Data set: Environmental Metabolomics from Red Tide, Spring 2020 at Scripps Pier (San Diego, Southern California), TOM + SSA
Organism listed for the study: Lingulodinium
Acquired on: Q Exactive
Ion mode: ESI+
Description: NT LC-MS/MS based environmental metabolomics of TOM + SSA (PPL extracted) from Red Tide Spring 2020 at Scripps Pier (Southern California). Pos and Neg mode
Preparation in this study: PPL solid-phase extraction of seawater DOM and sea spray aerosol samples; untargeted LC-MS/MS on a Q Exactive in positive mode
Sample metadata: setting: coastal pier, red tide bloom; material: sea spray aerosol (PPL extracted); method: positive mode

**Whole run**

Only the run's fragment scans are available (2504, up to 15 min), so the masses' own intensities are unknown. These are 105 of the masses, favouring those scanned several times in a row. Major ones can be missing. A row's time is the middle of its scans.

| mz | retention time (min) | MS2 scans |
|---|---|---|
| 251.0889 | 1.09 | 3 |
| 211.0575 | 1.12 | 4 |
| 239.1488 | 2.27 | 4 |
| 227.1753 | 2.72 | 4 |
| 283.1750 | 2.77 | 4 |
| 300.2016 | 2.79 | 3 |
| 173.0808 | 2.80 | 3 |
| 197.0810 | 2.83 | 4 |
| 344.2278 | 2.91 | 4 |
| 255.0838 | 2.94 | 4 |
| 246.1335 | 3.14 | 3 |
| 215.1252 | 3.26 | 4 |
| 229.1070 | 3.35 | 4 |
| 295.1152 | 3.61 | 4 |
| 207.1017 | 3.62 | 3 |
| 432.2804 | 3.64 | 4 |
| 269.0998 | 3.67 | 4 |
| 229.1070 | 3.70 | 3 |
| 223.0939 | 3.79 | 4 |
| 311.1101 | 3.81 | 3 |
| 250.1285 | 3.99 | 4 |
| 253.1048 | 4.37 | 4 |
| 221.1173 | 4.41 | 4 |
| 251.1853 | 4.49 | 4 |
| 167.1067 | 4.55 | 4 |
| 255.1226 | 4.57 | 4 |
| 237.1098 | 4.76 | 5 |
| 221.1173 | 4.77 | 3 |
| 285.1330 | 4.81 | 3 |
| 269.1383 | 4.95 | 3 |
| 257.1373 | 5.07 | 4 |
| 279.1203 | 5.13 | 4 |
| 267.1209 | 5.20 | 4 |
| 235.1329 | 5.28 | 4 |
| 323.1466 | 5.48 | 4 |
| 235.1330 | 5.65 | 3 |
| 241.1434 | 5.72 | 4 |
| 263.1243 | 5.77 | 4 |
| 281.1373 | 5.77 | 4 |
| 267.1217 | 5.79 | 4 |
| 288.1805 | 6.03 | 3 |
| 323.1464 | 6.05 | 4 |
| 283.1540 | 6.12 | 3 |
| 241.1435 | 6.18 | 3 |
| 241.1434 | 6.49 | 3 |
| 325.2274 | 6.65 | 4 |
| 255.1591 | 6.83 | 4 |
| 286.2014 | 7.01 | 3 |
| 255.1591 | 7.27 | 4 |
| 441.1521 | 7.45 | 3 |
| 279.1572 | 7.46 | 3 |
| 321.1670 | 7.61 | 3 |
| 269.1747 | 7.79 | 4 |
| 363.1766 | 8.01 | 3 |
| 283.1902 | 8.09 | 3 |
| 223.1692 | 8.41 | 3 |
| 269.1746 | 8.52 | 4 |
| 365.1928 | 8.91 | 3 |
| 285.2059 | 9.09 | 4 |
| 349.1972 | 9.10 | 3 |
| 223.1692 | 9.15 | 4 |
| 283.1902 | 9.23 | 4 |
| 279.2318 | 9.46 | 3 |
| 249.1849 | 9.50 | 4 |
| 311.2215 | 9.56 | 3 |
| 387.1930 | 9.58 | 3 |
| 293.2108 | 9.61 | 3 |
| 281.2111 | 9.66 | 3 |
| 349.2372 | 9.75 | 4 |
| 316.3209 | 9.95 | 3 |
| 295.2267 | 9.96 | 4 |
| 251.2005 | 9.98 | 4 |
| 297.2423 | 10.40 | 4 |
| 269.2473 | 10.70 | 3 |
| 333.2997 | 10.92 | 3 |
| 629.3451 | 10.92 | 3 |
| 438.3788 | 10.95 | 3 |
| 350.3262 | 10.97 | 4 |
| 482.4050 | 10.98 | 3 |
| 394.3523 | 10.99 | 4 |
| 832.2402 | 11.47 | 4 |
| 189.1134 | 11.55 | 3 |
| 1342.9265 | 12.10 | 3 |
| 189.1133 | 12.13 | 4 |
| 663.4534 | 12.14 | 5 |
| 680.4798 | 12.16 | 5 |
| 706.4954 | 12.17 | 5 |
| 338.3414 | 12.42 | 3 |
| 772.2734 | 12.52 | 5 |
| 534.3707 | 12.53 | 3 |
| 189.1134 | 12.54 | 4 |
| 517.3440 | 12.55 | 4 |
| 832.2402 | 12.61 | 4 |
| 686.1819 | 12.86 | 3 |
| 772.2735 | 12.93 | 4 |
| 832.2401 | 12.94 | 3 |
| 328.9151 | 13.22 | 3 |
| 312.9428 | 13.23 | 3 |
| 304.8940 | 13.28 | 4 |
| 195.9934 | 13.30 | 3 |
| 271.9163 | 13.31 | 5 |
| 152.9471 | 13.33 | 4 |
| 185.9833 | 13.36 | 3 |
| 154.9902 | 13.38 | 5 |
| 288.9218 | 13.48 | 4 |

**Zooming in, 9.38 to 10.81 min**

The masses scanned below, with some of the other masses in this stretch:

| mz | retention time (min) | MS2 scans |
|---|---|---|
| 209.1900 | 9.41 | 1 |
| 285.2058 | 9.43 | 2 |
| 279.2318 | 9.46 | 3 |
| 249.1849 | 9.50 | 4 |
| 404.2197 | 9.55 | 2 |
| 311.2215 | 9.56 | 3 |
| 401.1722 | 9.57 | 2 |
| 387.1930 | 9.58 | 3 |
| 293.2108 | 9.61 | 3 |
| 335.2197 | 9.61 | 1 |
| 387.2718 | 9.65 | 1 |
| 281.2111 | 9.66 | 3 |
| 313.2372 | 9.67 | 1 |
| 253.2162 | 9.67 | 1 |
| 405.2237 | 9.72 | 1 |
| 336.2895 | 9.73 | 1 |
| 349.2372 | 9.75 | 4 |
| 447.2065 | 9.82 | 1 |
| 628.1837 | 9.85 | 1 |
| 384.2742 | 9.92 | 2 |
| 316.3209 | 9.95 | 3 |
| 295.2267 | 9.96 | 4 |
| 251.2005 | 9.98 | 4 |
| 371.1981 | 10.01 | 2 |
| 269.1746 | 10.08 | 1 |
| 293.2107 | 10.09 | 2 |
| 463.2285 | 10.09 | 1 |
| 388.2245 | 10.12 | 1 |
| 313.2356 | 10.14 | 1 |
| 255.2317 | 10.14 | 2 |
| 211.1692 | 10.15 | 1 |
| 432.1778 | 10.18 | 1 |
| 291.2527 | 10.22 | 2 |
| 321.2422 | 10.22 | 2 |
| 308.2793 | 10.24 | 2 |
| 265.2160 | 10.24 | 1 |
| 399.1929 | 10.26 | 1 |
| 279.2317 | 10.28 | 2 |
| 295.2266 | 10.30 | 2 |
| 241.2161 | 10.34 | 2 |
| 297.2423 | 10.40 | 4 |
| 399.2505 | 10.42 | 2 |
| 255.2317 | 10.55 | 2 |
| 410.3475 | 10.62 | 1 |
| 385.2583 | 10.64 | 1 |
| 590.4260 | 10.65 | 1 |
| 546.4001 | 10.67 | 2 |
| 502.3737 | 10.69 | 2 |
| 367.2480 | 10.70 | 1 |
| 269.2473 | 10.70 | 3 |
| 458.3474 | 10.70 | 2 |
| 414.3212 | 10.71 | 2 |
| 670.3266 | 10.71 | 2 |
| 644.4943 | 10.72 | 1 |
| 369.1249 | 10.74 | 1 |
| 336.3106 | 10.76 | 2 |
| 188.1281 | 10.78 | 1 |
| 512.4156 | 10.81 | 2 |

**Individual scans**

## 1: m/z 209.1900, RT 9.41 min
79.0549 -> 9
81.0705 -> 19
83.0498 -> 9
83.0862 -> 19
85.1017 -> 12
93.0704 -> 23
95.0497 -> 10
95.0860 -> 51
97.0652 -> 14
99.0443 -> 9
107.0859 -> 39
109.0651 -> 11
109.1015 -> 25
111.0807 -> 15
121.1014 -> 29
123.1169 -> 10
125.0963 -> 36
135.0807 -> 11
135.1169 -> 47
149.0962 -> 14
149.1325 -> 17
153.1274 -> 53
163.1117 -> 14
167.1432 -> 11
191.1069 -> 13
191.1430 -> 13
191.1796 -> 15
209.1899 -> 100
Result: Composition C14H25O+; not identified further. Estimated probability 1.00.
Peak formulas, by exact mass:
- 79.0549 C6H7+
- 81.0705 C6H9+
- 83.0498 C5H7O+
- 83.0862 C6H11+
- 85.1017 C6H13+
- 93.0704 C7H9+
- 95.0497 C6H7O+
- 95.0860 C7H11+
- 97.0652 C6H9O+
- 107.0859 C8H11+
- 109.0651 C7H9O+
- 109.1015 C8H13+
- 111.0807 C7H11O+ (C7H14 lost)
- 123.1169 C9H15+ (C5H10O lost)
- 125.0963 C8H13O+ (C6H12 lost)
- 135.1169 C10H15+ (C4H10O lost)
- 149.1325 C11H17+ (C3H8O lost)
- 153.1274 C10H17O+ (C4H8 lost)
- 167.1432 C11H19O+ (C3H6 lost)
- 191.1796 C14H23+ (H2O lost)
- 209.1899 C14H25O+ precursor

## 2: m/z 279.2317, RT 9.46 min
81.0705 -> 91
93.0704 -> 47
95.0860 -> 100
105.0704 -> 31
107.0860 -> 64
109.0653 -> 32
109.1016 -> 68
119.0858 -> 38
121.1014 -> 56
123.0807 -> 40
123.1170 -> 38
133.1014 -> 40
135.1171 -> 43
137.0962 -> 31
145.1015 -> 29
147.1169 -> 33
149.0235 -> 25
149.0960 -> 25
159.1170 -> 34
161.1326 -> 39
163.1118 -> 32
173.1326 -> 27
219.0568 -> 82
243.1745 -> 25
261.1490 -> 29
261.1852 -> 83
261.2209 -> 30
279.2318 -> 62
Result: Composition C18H31O2+; not identified further. Estimated probability 1.00.
Peak formulas, by exact mass:
- 81.0705 C6H9+
- 93.0704 C7H9+
- 95.0860 C7H11+
- 105.0704 C8H9+
- 107.0860 C8H11+
- 109.0653 C7H9O+
- 109.1016 C8H13+
- 119.0858 C9H11+
- 123.1170 C9H15+
- 135.1171 C10H15+
- 145.1015 C11H13+
- 147.1169 C11H15+
- 161.1326 C12H17+
- 163.1118 C11H15O+
- 279.2318 C18H31O2+ precursor

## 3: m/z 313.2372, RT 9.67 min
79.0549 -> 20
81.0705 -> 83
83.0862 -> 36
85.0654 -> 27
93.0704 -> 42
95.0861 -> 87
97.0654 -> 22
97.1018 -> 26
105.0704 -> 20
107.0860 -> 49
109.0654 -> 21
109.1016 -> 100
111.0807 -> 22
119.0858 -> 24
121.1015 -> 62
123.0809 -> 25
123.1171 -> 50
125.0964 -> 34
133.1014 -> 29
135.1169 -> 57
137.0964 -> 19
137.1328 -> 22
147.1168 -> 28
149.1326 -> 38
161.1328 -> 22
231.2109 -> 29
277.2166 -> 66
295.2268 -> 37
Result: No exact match. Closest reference: FA 18:2;O3 ([M+H-H2O]+ 311.2217), shifted by +2.0157 (+H2). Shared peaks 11, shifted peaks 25. That gives C18H33O4+. Likely change: two more hydrogens (a reduced form). The scaffold is a hypothesis.
Peak formulas, by exact mass:
- 79.0549 C6H7+
- 81.0705 C6H9+
- 83.0862 C6H11+
- 85.0654 C5H9O+
- 93.0704 C7H9+
- 95.0861 C7H11+
- 97.0654 C6H9O+
- 97.1018 C7H13+
- 105.0704 C8H9+
- 107.0860 C8H11+
- 109.0654 C7H9O+
- 109.1016 C8H13+
- 111.0807 C7H11O+
- 119.0858 C9H11+
- 123.1171 C9H15+
- 125.0964 C8H13O+
- 135.1169 C10H15+
- 137.1328 C10H17+
- 147.1168 C11H15+
- 149.1326 C11H17+
- 161.1328 C12H17+
- 231.2109 C17H27+
- 277.2166 C18H29O2+ (2 H2O lost)
- 295.2268 C18H31O3+ (H2O lost)

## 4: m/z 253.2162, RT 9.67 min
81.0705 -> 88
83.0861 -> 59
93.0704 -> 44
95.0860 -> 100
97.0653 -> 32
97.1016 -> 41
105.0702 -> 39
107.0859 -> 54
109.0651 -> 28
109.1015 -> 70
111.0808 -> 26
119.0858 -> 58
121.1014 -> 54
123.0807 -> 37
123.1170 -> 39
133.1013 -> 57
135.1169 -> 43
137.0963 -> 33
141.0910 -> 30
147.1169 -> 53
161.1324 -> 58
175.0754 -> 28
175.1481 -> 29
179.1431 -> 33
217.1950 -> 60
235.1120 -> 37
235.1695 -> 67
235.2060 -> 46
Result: Composition C16H29O2+; not identified further. Estimated probability 1.00.
Peak formulas, by exact mass:
- 81.0705 C6H9+
- 83.0861 C6H11+
- 93.0704 C7H9+
- 95.0860 C7H11+
- 97.0653 C6H9O+
- 97.1016 C7H13+
- 105.0702 C8H9+
- 107.0859 C8H11+
- 109.0651 C7H9O+
- 109.1015 C8H13+
- 111.0808 C7H11O+
- 119.0858 C9H11+
- 123.1170 C9H15+
- 135.1169 C10H15+
- 141.0910 C8H13O2+
- 175.1481 C13H19+
- 179.1431 C12H19O+ (C4H10O lost)
- 217.1950 C16H25+ (2 H2O lost)
- 235.2060 C16H27O+ (H2O lost)

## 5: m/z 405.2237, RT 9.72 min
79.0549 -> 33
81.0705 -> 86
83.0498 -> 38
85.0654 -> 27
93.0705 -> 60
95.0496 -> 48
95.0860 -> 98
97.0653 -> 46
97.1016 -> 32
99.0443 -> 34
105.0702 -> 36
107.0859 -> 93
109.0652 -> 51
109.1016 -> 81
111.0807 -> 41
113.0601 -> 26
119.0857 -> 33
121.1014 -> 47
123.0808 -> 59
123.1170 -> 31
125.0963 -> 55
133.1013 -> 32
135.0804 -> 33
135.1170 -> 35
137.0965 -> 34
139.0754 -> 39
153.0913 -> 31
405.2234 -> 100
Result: Tentative composition C21H34NaO6+. This ion alone may not settle the call. Estimated probability 0.66.
Peak formulas, by exact mass:
- 79.0549 C6H7+
- 81.0705 C6H9+
- 83.0498 C5H7O+
- 85.0654 C5H9O+
- 93.0705 C7H9+
- 95.0496 C6H7O+
- 95.0860 C7H11+
- 97.0653 C6H9O+
- 97.1016 C7H13+
- 99.0443 C5H7O2+
- 105.0702 C8H9+
- 107.0859 C8H11+
- 109.0652 C7H9O+
- 109.1016 C8H13+
- 111.0807 C7H11O+
- 113.0601 C6H9O2+
- 119.0857 C9H11+
- 123.1170 C9H15+
- 125.0963 C8H13O+
- 135.1170 C10H15+
- 139.0754 C8H11O2+
- 153.0913 C9H13O2+
- 405.2234 C21H34NaO6+ precursor

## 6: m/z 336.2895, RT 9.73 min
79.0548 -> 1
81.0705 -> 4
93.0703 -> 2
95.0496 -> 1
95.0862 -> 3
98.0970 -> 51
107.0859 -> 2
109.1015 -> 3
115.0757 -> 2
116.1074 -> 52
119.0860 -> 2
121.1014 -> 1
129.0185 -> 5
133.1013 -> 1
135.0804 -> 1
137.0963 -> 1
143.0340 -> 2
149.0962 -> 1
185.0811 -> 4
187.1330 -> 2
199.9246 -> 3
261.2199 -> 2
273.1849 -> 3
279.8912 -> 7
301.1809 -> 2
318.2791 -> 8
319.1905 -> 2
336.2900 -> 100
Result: C21H38NO2+; most likely C21H37NO2 as [M+H]+. No structure assigned. Estimated probability 0.94.
Peak formulas, by exact mass:
- 81.0705 C6H9+
- 95.0862 C7H11+
- 98.0970 C6H12N+
- 109.1015 C8H13+
- 116.1074 C6H14NO+
- 318.2791 C21H36NO+ (H2O lost)
- 336.2900 C21H38NO2+ precursor

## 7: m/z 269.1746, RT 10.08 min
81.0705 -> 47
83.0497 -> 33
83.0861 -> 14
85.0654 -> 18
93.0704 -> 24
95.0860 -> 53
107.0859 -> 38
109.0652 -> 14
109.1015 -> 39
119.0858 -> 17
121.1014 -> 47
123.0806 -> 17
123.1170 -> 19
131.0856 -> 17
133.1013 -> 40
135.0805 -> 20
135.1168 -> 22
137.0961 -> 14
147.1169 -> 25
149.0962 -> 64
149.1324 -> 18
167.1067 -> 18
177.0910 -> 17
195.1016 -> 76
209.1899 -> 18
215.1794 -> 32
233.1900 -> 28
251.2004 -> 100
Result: C15H25O4+; most likely C15H24O4 as [M+H]+. No structure assigned. Estimated probability 0.78.
Peak formulas, by exact mass:
- 81.0705 C6H9+
- 83.0497 C5H7O+
- 83.0861 C6H11+
- 85.0654 C5H9O+
- 93.0704 C7H9+
- 95.0860 C7H11+
- 107.0859 C8H11+
- 109.0652 C7H9O+
- 109.1015 C8H13+
- 119.0858 C9H11+
- 123.1170 C9H15+
- 131.0856 C10H11+
- 135.1168 C10H15+
- 147.1169 C11H15+
- 149.1324 C11H17+
- 167.1067 C10H15O2+
- 195.1016 C11H15O3+ (C4H10O lost)

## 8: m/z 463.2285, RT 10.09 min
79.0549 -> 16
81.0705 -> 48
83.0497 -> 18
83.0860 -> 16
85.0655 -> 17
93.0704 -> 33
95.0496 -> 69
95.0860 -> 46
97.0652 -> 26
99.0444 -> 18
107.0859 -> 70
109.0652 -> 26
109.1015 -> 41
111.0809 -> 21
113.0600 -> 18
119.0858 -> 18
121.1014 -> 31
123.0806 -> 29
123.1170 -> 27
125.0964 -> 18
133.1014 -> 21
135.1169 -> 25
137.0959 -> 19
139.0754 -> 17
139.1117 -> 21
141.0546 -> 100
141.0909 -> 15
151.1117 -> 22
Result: Small ions: 151.1117 C10H15O+, 141.0909 C8H13O2+, 141.0546 C7H9O3+, 139.1117 C9H15O+, 135.1169 C10H15+, 125.0964 C8H13O+, 123.1170 C9H15+, 119.0858 C9H11+, 113.0600 C6H9O2+, 111.0809 C7H11O+, 109.1015 C8H13+, 109.0652 C7H9O+, 107.0859 C8H11+, 99.0444 C5H7O2+, 97.0652 C6H9O+, 95.0860 C7H11+, 95.0496 C6H7O+, 93.0704 C7H9+, 85.0655 C5H9O+, 83.0860 C6H11+, 83.0497 C5H7O+, 81.0705 C6H9+, 79.0549 C6H7+.

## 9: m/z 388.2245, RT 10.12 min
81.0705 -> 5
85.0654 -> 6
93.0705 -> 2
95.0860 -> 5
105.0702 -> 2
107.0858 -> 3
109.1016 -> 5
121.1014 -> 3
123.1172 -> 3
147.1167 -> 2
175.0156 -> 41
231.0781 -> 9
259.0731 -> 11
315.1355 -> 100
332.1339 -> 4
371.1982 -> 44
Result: Precursor loses NH3 to 371.1982. Small ions: 109.1016 C8H13+, 85.0654 C5H9O+. Formula candidates: C24H31NNaO2+ 0.21.

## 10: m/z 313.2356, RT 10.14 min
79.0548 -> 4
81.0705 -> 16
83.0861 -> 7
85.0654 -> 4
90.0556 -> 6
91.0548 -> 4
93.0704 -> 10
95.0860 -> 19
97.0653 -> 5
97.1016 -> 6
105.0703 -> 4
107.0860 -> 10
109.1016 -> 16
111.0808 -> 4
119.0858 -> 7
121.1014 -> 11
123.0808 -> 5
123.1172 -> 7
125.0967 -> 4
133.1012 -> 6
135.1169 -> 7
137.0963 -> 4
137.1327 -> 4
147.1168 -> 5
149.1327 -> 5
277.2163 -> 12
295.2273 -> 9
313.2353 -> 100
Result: Tentative composition C16H34NaO4+. This ion alone may not settle the call. Estimated probability 0.69.
Peak formulas, by exact mass:
- 79.0548 C6H7+
- 81.0705 C6H9+
- 83.0861 C6H11+
- 85.0654 C5H9O+
- 91.0548 C7H7+
- 93.0704 C7H9+
- 95.0860 C7H11+
- 97.0653 C6H9O+
- 97.1016 C7H13+
- 105.0703 C8H9+
- 107.0860 C8H11+
- 109.1016 C8H13+
- 111.0808 C7H11O+
- 119.0858 C9H11+
- 123.1172 C9H15+
- 125.0967 C8H13O+
- 135.1169 C10H15+
- 137.1327 C10H17+
- 147.1168 C11H15+
- 149.1327 C11H17+
- 313.2353 C16H34NaO4+ precursor

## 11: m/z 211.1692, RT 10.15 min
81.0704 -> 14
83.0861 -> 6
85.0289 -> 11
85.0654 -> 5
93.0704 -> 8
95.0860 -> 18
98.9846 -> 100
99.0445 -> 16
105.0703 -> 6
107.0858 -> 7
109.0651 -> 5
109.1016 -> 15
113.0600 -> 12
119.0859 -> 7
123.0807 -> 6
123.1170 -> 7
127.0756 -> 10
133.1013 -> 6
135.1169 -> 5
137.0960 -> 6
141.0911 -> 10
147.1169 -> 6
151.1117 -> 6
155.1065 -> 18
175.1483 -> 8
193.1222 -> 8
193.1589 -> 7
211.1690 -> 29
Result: C13H23O2+; most likely C13H22O2 as [M+H]+. No structure assigned. A better scan would help confirm this. Estimated probability 0.78.
Peak formulas, by exact mass:
- 81.0704 C6H9+
- 83.0861 C6H11+
- 85.0289 C4H5O2+
- 85.0654 C5H9O+
- 93.0704 C7H9+
- 95.0860 C7H11+
- 99.0445 C5H7O2+
- 105.0703 C8H9+
- 107.0858 C8H11+
- 109.0651 C7H9O+
- 109.1016 C8H13+
- 113.0600 C6H9O2+ (C7H14 lost)
- 123.1170 C9H15+ (C4H8O2 lost)
- 127.0756 C7H11O2+ (C6H12 lost)
- 135.1169 C10H15+ (C3H8O2 lost)
- 141.0911 C8H13O2+ (C5H10 lost)
- 147.1169 C11H15+
- 151.1117 C10H15O+ (C3H8O lost)
- 155.1065 C9H15O2+ (C4H8 lost)
- 175.1483 C13H19+ (2 H2O lost)
- 193.1589 C13H21O+ (H2O lost)
- 211.1690 C13H23O2+ precursor
Candidates for C13H22O2 [M+H]+, with the chance of each:
- 5% prop-2-ynyl decanoate, C#CCOC(=O)CCCCCCCCC
- 4% 5-nonyl-3H-furan-2-one, CCCCCCCCCC1=CCC(=O)O1
- 3% 10-methyldodec-3-en-4-olide, CCC(C)CCCCCC1=CCC(=O)O1
- 88% none of these

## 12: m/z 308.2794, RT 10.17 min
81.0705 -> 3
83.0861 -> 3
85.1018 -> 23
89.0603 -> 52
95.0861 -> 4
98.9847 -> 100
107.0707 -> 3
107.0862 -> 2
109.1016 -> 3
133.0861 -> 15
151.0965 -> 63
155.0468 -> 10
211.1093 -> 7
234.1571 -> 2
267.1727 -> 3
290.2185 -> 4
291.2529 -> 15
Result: C16H38NO4+; most likely C16H34O4 as [M+NH4]+. No structure assigned. Estimated probability 0.93. Likely class: Organooxygen compounds.
Peak formulas, by exact mass:
- 85.1018 C6H13+
- 151.0965 C6H15O4+
- 291.2529 C16H35O4+ (NH3 lost)
Candidates for C16H34O4 [M+NH4]+, with the chance of each:
- 18% 2-[2-(2-decoxyethoxy)ethoxy]ethanol, CCCCCCCCCCOCCOCCOCCO
- 8% 2-[2-[2-(8-methylnonoxy)ethoxy]ethoxy]ethanol, CC(C)CCCCCCCOCCOCCOCCO
- 4% 2-[2-[2-(2-methylnonoxy)ethoxy]ethoxy]ethanol, CCCCCCCC(C)COCCOCCOCCO
- 3% 2-[2-[2-(3-methylnonoxy)ethoxy]ethoxy]ethanol, CCCCCCC(C)CCOCCOCCOCCO
- 67% none of these

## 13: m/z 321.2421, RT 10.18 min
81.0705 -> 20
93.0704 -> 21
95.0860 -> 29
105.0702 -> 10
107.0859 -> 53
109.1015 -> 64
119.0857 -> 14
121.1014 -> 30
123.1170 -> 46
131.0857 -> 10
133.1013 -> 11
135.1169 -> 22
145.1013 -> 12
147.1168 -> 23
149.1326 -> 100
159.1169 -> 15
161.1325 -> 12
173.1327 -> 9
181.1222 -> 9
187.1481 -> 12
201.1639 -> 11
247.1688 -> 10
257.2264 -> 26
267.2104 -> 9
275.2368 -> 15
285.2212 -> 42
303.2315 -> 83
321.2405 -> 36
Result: C20H33O3+; most likely C20H32O3 as [M+H]+. No structure assigned. Estimated probability 0.84. Likely class: Prenol lipids.
Peak formulas, by exact mass:
- 81.0705 C6H9+
- 93.0704 C7H9+
- 95.0860 C7H11+
- 105.0702 C8H9+
- 107.0859 C8H11+
- 109.1015 C8H13+
- 119.0857 C9H11+
- 123.1170 C9H15+
- 131.0857 C10H11+
- 135.1169 C10H15+
- 145.1013 C11H13+
- 147.1168 C11H15+
- 149.1326 C11H17+
- 159.1169 C12H15+
- 161.1325 C12H17+
- 173.1327 C13H17+
- 181.1222 C11H17O2+
- 187.1481 C14H19+
- 201.1639 C15H21+
- 257.2264 C19H29+ (CH2O2 + H2O lost)
- 267.2104 C20H27+ (3 H2O lost)
- 275.2368 C19H31O+ (CH2O2 lost)
- 285.2212 C20H29O+ (2 H2O lost)
- 321.2405 C20H33O3+ precursor

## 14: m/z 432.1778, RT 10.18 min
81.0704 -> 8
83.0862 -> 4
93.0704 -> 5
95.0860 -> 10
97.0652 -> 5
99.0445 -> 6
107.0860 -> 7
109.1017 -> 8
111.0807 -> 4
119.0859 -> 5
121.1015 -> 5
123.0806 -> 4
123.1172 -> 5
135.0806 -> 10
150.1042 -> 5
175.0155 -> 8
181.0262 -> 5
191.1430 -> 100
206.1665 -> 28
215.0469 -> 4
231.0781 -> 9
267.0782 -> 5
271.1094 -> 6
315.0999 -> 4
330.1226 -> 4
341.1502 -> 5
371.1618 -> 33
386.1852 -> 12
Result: Formula candidates: C19H31NO8P+ 0.75; C24H27NNaO5+ 0.09. If C19H31NO8P+: peaks explained: 371.1618 C18H28O6P+, 271.1094 C13H20O4P+, 267.0782 C13H16O4P+, 231.0781 C10H16O4P+, 215.0469 C9H12O4P+, 191.1430 C13H19O+, 181.0262 C5H10O5P+, 175.0155 C6H8O4P+, 123.1172 C9H15+, 119.0859 C9H11+, 111.0807 C7H11O+, 109.1017 C8H13+, 107.0860 C8H11+, 99.0445 C5H7O2+, 97.0652 C6H9O+, 95.0860 C7H11+, 93.0704 C7H9+, 81.0704 C6H9+.

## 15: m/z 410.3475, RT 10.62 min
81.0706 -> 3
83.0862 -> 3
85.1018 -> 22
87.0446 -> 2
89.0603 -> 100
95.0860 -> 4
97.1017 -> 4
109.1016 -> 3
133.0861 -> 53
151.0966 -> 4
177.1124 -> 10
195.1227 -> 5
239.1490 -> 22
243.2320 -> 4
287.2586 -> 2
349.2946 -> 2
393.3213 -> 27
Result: Tentatively 2-[2-[2-[2-(2-undecoxyethoxy)ethoxy]ethoxy]ethoxy]ethanol, CCCCCCCCCCCOCCOCCOCCOCCOCCO or a related isomer (C21H44O6, [M+NH4]+). Estimated probability 0.66. Likely class: Organooxygen compounds.
Peak formulas, by exact mass:
- 85.1018 C6H13+
- 97.1017 C7H13+
- 151.0966 C6H15O4+
- 195.1227 C8H19O5+
- 239.1490 C10H23O6+
- 393.3213 C21H45O6+ (NH3 lost)

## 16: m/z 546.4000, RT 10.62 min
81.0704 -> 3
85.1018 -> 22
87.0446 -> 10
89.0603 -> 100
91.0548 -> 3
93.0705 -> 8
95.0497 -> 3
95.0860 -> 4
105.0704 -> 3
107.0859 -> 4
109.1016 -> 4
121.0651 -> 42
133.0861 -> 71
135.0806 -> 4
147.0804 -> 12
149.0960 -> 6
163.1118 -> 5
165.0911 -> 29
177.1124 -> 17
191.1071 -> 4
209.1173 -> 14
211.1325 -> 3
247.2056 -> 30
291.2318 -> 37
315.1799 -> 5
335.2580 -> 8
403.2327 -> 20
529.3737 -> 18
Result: Tentatively CCCCCCCCCc1ccc(OCCOCCOCCOCCOCCOCCOCCO)cc1 or a related isomer (C29H52O8, [M+NH4]+). Estimated probability 0.52. Likely class: Benzene and substituted derivatives.
Peak formulas, by exact mass:
- 85.1018 C6H13+
- 87.0446 C4H7O2+
- 93.0705 C7H9+
- 95.0860 C7H11+
- 121.0651 C8H9O+
- 147.0804 C10H11O+
- 163.1118 C11H15O+
- 165.0911 C10H13O2+
- 209.1173 C12H17O3+
- 247.2056 C17H27O+
- 291.2318 C19H31O2+
- 403.2327 C20H35O8+
- 529.3737 C29H53O8+ (NH3 lost)
Candidates for C29H52O8 [M+NH4]+, with the chance of each:
- 22% CCCCCCCCCc1ccc(OCCOCCOCCOCCOCCOCCOCCO)cc1
- 18% CCCCCCC(C)(C)c1ccc(OCCOCCOCCOCCOCCOCCOCCO)cc1
- 60% none of these

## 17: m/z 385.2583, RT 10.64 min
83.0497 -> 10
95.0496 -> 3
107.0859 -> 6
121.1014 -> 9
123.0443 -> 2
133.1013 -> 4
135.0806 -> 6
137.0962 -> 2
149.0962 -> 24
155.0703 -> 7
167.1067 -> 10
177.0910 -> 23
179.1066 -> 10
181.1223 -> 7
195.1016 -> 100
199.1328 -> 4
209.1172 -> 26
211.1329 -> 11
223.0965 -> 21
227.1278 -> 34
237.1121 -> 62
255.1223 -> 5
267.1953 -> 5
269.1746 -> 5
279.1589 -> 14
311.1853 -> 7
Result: C21H37O6+; most likely C21H36O6 as [M+H]+. No structure assigned. Estimated probability 0.89.
Peak formulas, by exact mass:
- 83.0497 C5H7O+
- 107.0859 C8H11+
- 155.0703 C8H11O3+
- 167.1067 C10H15O2+
- 177.0910 C11H13O2+
- 179.1066 C11H15O2+
- 181.1223 C11H17O2+
- 195.1016 C11H15O3+
- 199.1328 C11H19O3+
- 209.1172 C12H17O3+
- 211.1329 C12H19O3+
- 227.1278 C12H19O4+
- 267.1953 C16H27O3+
- 269.1746 C15H25O4+
- 311.1853 C17H27O5+ (C4H10O lost)

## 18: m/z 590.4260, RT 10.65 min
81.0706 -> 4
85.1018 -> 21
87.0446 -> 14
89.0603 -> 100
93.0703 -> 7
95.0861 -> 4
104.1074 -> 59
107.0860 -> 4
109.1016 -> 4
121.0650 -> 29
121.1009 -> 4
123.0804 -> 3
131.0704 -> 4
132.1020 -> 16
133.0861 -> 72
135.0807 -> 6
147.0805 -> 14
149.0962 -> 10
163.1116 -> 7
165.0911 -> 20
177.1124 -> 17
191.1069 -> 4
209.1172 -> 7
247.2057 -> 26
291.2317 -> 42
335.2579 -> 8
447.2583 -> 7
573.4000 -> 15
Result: Composition C31H60NO9+; not identified further. Estimated probability 1.00. Likely class: Phenol ethers.
Peak formulas, by exact mass:
- 85.1018 C6H13+
- 87.0446 C4H7O2+
- 93.0703 C7H9+
- 95.0861 C7H11+
- 109.1016 C8H13+
- 121.0650 C8H9O+
- 131.0704 C6H11O3+
- 147.0805 C10H11O+
- 163.1116 C11H15O+
- 165.0911 C10H13O2+
- 209.1172 C12H17O3+
- 247.2057 C17H27O+
- 291.2317 C19H31O2+
- 573.4000 C31H57O9+ (NH3 lost)

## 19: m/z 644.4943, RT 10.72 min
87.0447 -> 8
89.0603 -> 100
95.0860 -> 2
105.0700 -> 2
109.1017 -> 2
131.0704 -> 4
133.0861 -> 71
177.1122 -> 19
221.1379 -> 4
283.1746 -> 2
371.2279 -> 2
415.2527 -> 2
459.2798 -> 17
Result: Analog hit: Polidocanol | CCCCCCCCCCCCOCCOCCOCCOCCOCCOCCOCCOCCOCCO | [M+NH4]+ | delta +44.0262 | +C2H4O. (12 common, 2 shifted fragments) That gives C32H66O11 ([M+NH4]+). The scaffold is a hypothesis.
Peak formulas, by exact mass:
- 87.0447 C4H7O2+
- 89.0603 C4H9O2+
- 131.0704 C6H11O3+
- 177.1122 C8H17O4+
- 371.2279 C16H35O9+
- 459.2798 C20H43O11+

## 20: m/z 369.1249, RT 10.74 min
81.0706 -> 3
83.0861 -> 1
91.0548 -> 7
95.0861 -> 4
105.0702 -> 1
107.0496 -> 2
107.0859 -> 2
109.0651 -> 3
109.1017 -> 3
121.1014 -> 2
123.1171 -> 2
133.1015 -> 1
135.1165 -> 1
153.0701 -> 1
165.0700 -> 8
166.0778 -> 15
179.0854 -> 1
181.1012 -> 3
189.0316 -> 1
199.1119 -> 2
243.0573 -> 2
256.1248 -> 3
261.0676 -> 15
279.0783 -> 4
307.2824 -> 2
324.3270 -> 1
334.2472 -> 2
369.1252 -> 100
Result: C21H22O4P+; most likely C21H21O4P as [M+H]+. No structure assigned. Estimated probability 0.99. Likely class: Organic phosphoric acids and derivatives.
Peak formulas, by exact mass:
- 81.0706 C6H9+
- 83.0861 C6H11+
- 91.0548 C7H7+
- 95.0861 C7H11+
- 105.0702 C8H9+
- 107.0496 C7H7O+
- 107.0859 C8H11+
- 109.0651 C7H9O+
- 109.1017 C8H13+
- 123.1171 C9H15+
- 135.1165 C10H15+
- 153.0701 C12H9+
- 165.0700 C13H9+
- 166.0778 C13H10+•
- 179.0854 C14H11+
- 181.1012 C14H13+
- 189.0316 C7H10O4P+
- 199.1119 C14H15O+
- 256.1248 C20H16+•
- 261.0676 C14H14O3P+
- 279.0783 C14H16O4P+ (C7H6 lost)
- 369.1252 C21H22O4P+ precursor
Candidates for C21H21O4P [M+H]+, with the chance of each:
- 20% Tris(4-methylphenyl) phosphate, Cc1ccc(OP(=O)(Oc2ccc(C)cc2)Oc2ccc(C)cc2)cc1
- 16% Tri-o-tolyl phosphate, Cc1ccccc1OP(=O)(Oc1ccccc1C)Oc1ccccc1C
- 8% Tri-m-Tolyl Phosphate, Cc1cccc(OP(=O)(Oc2cccc(C)c2)Oc2cccc(C)c2)c1
- 56% none of these

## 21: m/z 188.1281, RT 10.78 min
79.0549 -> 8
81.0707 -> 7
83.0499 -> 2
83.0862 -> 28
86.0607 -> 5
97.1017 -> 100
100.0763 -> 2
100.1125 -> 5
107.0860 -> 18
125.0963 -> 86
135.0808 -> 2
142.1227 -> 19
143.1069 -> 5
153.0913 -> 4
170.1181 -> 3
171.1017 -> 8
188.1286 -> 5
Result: Composition C9H18NO3+; not identified further. Estimated probability 1.00.
Peak formulas, by exact mass:
- 79.0549 C6H7+
- 81.0707 C6H9+
- 83.0862 C6H11+
- 86.0607 C4H8NO+
- 97.1017 C7H13+ (C2H5NO3 lost)
- 100.1125 C6H14N+ (C3H4O3 lost)
- 107.0860 C8H11+
- 125.0963 C8H13O+ (CH5NO2 lost)
- 142.1227 C8H16NO+ (CH2O2 lost)
- 143.1069 C8H15O2+ (CH3NO lost)
- 171.1017 C9H15O3+ (NH3 lost)
- 188.1286 C9H18NO3+ precursor

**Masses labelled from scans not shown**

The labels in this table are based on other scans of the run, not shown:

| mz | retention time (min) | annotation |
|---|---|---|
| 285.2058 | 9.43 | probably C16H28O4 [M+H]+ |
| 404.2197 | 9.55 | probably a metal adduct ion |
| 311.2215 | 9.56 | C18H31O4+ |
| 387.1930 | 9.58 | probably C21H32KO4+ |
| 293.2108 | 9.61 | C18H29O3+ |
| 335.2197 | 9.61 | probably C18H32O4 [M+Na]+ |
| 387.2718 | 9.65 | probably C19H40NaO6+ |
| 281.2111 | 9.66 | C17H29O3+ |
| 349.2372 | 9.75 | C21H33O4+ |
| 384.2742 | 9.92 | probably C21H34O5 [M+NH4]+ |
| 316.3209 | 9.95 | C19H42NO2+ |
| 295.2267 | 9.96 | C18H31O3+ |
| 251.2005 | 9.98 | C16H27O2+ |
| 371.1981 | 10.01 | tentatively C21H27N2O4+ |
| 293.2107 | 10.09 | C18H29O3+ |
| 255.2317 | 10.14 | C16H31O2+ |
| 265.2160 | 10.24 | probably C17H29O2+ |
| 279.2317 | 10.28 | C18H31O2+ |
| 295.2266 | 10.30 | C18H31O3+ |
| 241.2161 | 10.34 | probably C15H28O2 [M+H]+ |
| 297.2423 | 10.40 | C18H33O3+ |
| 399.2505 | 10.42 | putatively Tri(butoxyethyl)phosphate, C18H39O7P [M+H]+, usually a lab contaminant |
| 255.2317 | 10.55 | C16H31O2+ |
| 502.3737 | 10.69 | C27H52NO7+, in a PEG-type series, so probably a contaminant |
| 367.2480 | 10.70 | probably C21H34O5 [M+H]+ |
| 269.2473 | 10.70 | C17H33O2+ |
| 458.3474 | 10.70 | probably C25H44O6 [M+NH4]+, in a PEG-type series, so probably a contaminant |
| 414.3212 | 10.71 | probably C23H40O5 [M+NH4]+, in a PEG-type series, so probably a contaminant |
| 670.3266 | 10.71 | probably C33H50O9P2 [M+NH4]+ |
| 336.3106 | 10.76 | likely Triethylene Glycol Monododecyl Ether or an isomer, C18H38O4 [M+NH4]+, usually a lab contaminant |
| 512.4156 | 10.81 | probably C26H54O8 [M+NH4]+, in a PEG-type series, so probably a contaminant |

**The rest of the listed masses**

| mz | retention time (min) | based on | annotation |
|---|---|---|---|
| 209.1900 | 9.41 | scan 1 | C14H25O+ |
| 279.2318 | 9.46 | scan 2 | C18H31O2+ |
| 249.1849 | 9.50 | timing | probably [M+H-2H2O]+ of the molecule that gives 285.2058 (C16H28O4) |
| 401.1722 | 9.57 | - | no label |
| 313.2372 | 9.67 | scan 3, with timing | probably [M+H]+ of the molecule that gives 335.2197 (C18H32O4) |
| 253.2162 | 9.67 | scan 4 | C16H29O2+ |
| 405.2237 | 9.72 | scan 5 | tentatively C21H34NaO6+ |
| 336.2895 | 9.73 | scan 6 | probably C21H37NO2 [M+H]+ |
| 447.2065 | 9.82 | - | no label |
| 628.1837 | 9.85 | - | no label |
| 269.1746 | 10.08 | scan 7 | probably C15H24O4 [M+H]+ |
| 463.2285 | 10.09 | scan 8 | no label |
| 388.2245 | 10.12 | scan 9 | no label |
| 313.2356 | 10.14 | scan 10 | tentatively C16H34NaO4+ |
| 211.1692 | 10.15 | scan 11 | probably C13H22O2 [M+H]+ |
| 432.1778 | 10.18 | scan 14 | no label |
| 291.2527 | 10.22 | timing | probably [M+H]+ of the molecule that gives 308.2793 (C16H34O4) |
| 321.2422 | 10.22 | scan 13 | probably C20H32O3 [M+H]+ |
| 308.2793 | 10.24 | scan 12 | probably C16H34O4 [M+NH4]+ |
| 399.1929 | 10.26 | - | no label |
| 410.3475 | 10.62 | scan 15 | tentatively 2-[2-[2-[2-(2-undecoxyethoxy)ethoxy]ethoxy]ethoxy]ethanol or an isomer, C21H44O6 [M+NH4]+, usually a lab contaminant |
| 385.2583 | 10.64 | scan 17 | probably C21H36O6 [M+H]+ |
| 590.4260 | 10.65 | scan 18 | C31H60NO9+, in a PEG-type series, so probably a contaminant |
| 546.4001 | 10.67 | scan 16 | tentatively CCCCCCCCCc1ccc(OCCOCCOCCOCCOCCOCCOCCO)cc1 or an isomer, C29H52O8 [M+NH4]+, usually a lab contaminant |
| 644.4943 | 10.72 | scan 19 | probably C32H66O11 [M+NH4]+, in a PEG-type series, so probably a contaminant |
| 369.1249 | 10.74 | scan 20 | probably C21H21O4P [M+H]+ |
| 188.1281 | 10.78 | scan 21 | C9H18NO3+ |

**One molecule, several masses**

- At 9.43 min, 2 masses probably come from one molecule, C16H28O4: 285.2058 [M+H]+ and 249.1849 [M+H-2H2O]+.
- At 9.61 min, 2 masses probably come from one molecule, C18H32O4: 335.2197 [M+Na]+ and 313.2372 [M+H]+.
- At 10.24 min, 2 masses probably come from one molecule, C16H34O4: 308.2793 [M+NH4]+ and 291.2527 [M+H]+.